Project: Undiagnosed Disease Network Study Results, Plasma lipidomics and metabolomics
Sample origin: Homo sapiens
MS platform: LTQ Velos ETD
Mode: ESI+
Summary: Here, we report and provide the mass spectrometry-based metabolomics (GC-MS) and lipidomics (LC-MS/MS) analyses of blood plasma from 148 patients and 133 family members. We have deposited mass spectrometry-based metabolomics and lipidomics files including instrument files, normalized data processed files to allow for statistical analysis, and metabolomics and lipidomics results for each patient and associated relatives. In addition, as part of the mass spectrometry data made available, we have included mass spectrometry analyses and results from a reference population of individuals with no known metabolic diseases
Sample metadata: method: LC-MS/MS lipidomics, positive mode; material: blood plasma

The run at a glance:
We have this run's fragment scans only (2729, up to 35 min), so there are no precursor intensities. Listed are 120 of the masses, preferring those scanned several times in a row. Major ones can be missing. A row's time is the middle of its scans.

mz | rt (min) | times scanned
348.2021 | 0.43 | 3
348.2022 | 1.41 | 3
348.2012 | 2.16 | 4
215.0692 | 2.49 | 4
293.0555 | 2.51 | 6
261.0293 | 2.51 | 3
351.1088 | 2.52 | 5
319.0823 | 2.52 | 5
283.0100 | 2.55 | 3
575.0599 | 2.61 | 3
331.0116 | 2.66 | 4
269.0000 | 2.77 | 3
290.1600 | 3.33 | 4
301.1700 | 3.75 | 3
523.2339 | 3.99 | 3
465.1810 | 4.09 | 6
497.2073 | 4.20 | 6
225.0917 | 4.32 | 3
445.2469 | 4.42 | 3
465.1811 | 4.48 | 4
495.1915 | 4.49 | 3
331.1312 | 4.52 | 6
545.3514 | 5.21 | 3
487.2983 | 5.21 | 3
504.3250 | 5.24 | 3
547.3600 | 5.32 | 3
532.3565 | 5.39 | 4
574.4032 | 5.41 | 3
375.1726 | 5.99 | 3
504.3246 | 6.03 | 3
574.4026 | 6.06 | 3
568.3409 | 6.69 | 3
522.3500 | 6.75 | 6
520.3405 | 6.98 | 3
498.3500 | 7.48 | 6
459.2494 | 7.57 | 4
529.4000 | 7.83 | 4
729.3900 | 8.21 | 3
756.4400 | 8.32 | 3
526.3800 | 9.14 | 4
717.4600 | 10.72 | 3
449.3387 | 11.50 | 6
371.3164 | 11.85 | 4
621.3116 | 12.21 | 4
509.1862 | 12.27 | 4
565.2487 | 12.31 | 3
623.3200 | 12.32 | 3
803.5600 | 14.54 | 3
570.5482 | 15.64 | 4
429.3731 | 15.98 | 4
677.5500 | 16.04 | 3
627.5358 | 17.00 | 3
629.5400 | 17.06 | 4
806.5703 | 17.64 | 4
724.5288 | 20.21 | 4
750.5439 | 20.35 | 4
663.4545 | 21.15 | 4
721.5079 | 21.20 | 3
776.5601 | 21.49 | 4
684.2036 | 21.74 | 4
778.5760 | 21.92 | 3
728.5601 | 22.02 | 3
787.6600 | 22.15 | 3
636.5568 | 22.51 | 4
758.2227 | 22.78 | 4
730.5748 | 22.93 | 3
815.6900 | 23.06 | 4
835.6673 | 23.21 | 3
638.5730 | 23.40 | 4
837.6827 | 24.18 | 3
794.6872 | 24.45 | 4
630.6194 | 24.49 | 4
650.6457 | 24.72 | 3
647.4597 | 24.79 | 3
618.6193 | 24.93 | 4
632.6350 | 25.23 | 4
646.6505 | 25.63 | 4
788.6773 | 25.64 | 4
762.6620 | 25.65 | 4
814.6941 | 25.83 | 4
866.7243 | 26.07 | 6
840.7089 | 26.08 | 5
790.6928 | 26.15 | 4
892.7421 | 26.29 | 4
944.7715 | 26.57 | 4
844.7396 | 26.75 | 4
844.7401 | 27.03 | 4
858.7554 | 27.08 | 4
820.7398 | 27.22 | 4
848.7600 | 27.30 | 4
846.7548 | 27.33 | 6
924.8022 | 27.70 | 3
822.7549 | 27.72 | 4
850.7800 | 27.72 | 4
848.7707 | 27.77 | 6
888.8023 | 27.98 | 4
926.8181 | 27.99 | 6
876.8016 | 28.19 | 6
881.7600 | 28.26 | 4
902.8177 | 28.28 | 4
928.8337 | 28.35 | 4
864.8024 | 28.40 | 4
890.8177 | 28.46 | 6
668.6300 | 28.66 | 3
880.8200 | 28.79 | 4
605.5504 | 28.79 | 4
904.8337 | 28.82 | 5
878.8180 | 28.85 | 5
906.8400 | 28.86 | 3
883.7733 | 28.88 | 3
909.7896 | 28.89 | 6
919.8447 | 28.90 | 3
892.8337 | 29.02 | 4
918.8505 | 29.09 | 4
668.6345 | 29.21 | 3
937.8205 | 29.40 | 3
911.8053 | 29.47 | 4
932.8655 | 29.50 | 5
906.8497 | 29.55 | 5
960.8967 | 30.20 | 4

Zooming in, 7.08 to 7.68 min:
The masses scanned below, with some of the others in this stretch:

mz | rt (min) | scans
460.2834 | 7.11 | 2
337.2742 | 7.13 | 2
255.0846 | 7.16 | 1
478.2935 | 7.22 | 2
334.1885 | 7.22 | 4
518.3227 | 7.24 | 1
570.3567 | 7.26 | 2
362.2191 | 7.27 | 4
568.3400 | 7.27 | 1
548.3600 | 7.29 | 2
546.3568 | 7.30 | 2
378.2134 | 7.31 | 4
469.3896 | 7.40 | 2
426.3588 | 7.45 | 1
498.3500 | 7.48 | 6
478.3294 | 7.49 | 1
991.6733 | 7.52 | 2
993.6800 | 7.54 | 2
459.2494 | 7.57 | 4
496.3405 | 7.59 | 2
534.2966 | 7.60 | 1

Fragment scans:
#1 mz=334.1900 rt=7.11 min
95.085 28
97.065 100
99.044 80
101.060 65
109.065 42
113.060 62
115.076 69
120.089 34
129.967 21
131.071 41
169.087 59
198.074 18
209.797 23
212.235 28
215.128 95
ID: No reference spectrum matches. No confident formula. Fragments with one fitting formula: 131.071 C6H11O3+, 115.076 C6H11O2+, 113.060 C6H9O2+, 109.065 C7H9O+, 95.085 C7H11+.

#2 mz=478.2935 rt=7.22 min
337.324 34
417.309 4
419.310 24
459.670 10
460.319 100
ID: Composition C23H45NO7P+; not identified further. A better scan would help confirm this. Some main peaks are unassigned, so the spectrum may be mixed.

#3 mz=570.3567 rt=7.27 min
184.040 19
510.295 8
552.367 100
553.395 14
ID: Composition C30H53NO7P+; not identified further. A better scan would help confirm this. Some main peaks are unassigned, so the spectrum may be mixed.

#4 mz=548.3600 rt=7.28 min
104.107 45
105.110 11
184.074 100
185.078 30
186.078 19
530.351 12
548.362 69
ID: Ion formula probably C28H53NO7P+. What was isolated is the M+2 isotope of that ion.

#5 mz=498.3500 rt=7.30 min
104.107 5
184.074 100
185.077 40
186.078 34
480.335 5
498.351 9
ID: Ion formula probably C24H51NO7P+. What was isolated is the M+2 isotope of that ion.

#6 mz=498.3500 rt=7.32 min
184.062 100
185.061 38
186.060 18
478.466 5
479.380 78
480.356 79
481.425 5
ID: Ion formula probably C24H51NO7P+. What was isolated is the M+2 isotope of that ion.

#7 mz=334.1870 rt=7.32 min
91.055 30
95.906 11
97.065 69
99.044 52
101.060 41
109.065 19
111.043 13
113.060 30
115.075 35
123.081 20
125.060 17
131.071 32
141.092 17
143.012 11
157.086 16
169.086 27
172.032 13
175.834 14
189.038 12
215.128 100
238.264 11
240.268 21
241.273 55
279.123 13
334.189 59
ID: C15H28NO7+; most likely C15H24O7 as [M+NH4]+. No structure assigned. A better scan would help confirm this.
Peak assignments: 334.189 = precursor | 215.128 = C11H19O4+ | 169.086 = C9H13O3+ | 157.086 = C8H13O3+ | 141.092 = C8H13O2+ | 131.071 = C6H11O3+ | 125.060 = C7H9O2+ | 123.081 = C8H11O+ | 115.075 = C6H11O2+ | 113.060 = C6H9O2+ | 109.065 = C7H9O+ | 101.060 = C5H9O2+ | 99.044 = C5H7O2+ | 97.065 = C6H9O+ | 91.055 = C7H7+

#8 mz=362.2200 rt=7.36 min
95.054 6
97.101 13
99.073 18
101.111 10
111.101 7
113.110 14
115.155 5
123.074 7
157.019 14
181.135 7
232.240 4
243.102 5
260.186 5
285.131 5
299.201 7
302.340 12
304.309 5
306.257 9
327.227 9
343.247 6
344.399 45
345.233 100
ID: Composition C17H32NO7+; not identified further. A better scan would help confirm this. Some main peaks are unassigned, so the spectrum may be mixed.

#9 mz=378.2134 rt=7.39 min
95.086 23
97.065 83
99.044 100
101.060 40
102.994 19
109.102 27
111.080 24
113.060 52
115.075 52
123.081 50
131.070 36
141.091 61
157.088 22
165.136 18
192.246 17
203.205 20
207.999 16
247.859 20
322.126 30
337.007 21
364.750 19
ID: Ion formula probably C17H32NO8+. The call may need more than this one scan.
Peak assignments: 157.088 = C11H11N+• | 141.091 = C8H13O2+ | 131.070 = C6H11O3+ | 123.081 = C8H11O+ | 115.075 = C6H11O2+ | 113.060 = C6H9O2+ | 111.080 = C7H11O+ | 109.102 = C8H13+ | 101.060 = C5H9O2+ | 99.044 = C5H7O2+ | 97.065 = C6H9O+ | 95.086 = C7H11+

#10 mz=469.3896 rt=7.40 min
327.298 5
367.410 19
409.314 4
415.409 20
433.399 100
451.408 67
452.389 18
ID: Ion formula probably C28H53O5+. A better scan would help confirm this. Some main peaks are unassigned, so the spectrum may be mixed.

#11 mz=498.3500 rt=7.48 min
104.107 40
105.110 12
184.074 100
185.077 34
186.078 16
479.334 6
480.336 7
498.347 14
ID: Ion formula probably C24H51NO7P+. What was isolated is the M+2 isotope of that ion.

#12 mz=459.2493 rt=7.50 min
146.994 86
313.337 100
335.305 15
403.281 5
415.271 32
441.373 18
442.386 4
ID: Ion formula probably C21H41NaO7P+. A better scan would help confirm this.

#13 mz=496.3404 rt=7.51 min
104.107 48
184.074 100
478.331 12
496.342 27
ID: [M+H]+ of LPC 16:0, C24H50NO7P (rule-based lipid annotation).
Peak assignments: 496.342 = precursor | 478.331 = C24H49NO6P+ (H2O lost) | 184.074 = C5H15NO4P+ | 104.107 = C5H14NO+

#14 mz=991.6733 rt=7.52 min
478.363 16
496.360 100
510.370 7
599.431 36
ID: Elutes with scan 13, and together they fit one molecule, C24H50NO7P, as [M+H]+ there and [2M+H]+ here. That would make the ion C48H101N2O14P2+.
Peak assignments: 510.370 = C29H53NO4P+ | 496.360 = C35H46NO+

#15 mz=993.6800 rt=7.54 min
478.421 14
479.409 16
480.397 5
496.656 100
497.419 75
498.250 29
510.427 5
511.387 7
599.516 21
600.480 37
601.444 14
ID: Composition C48H101N2O14P2+; not identified further. What was isolated is the M+2 isotope of that ion.

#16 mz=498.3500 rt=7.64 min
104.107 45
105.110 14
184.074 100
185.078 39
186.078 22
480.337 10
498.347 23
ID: Ion formula probably C24H51NO7P+. What was isolated is the M+2 isotope of that ion.

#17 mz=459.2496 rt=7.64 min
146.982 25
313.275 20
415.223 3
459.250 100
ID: Tentatively C=COP(=O)(O)OCC(O)COC(=O)CCCCCCCCCCCCCCC or a related isomer (C21H41O7P, [M+Na]+).
Peak assignments: 459.250 = precursor | 415.223 = C19H37NaO6P+ (C2H4O lost) | 313.275 = C19H37O3+ | 146.982 = C2H5NaO4P+
Possible structures for C21H41O7P [M+Na]+ (probability): 0.25 C=COP(=O)(O)OCC(O)COC(=O)CCCCCCCCCCCCCCC | 0.10 CCCCCCCCCCCCCCCC(=O)OCC(O)COP1(=O)OCCO1 (in silico) | 0.65 other

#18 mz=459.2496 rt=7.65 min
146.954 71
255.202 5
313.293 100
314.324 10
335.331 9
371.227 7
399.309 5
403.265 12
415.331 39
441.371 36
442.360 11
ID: Ion formula probably C21H41NaO7P+. A better scan would help confirm this.

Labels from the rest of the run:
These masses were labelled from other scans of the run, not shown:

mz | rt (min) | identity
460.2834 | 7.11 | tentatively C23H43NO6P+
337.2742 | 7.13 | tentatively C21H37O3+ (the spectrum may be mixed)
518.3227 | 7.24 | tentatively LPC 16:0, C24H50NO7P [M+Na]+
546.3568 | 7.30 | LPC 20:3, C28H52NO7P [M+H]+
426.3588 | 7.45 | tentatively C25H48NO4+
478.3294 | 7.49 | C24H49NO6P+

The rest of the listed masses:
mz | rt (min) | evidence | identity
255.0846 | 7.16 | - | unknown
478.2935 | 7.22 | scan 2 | probably C23H45NO7P+ (the spectrum may be mixed)
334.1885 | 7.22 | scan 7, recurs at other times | probably C15H24O7 [M+NH4]+ (perhaps background, or a peak's tail)
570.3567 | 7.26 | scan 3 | probably C30H53NO7P+ (the spectrum may be mixed)
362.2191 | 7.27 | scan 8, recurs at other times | probably C17H32NO7+ (the spectrum may be mixed) (perhaps background, or a peak's tail)
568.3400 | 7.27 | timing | probably [M+Na]+ of the molecule that gives 546.3568 (LPC 20:3)
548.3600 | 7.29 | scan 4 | perhaps an isotope peak of C28H53NO7P+
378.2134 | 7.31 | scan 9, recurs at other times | tentatively C17H32NO8+ (perhaps background, or a peak's tail)
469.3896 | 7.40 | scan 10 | tentatively C28H53O5+ (the spectrum may be mixed)
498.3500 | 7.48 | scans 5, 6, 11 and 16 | perhaps an isotope peak of C24H51NO7P+
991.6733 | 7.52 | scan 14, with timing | probably [2M+H]+ of the molecule that gives 496.3405 (LPC 16:0)
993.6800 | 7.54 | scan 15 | perhaps an isotope peak of C48H101N2O14P2+
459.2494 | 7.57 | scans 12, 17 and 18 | tentatively C=COP(=O)(O)OCC(O)COC(=O)CCCCCCCCCCCCCCC or an isomer, C21H41O7P [M+Na]+
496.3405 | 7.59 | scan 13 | LPC 16:0, C24H50NO7P [M+H]+
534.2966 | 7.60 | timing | probably [M+K]+ of the molecule that gives 496.3405 (LPC 16:0)

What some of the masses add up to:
- At 7.30 min, 2 masses probably come from one molecule, LPC 20:3 (C28H52NO7P): 546.3568 [M+H]+ and 568.3400 [M+Na]+.
- At 7.59 min, 3 masses probably come from one molecule, LPC 16:0 (C24H50NO7P): 496.3405 [M+H]+, 534.2966 [M+K]+ and 991.6733 [2M+H]+.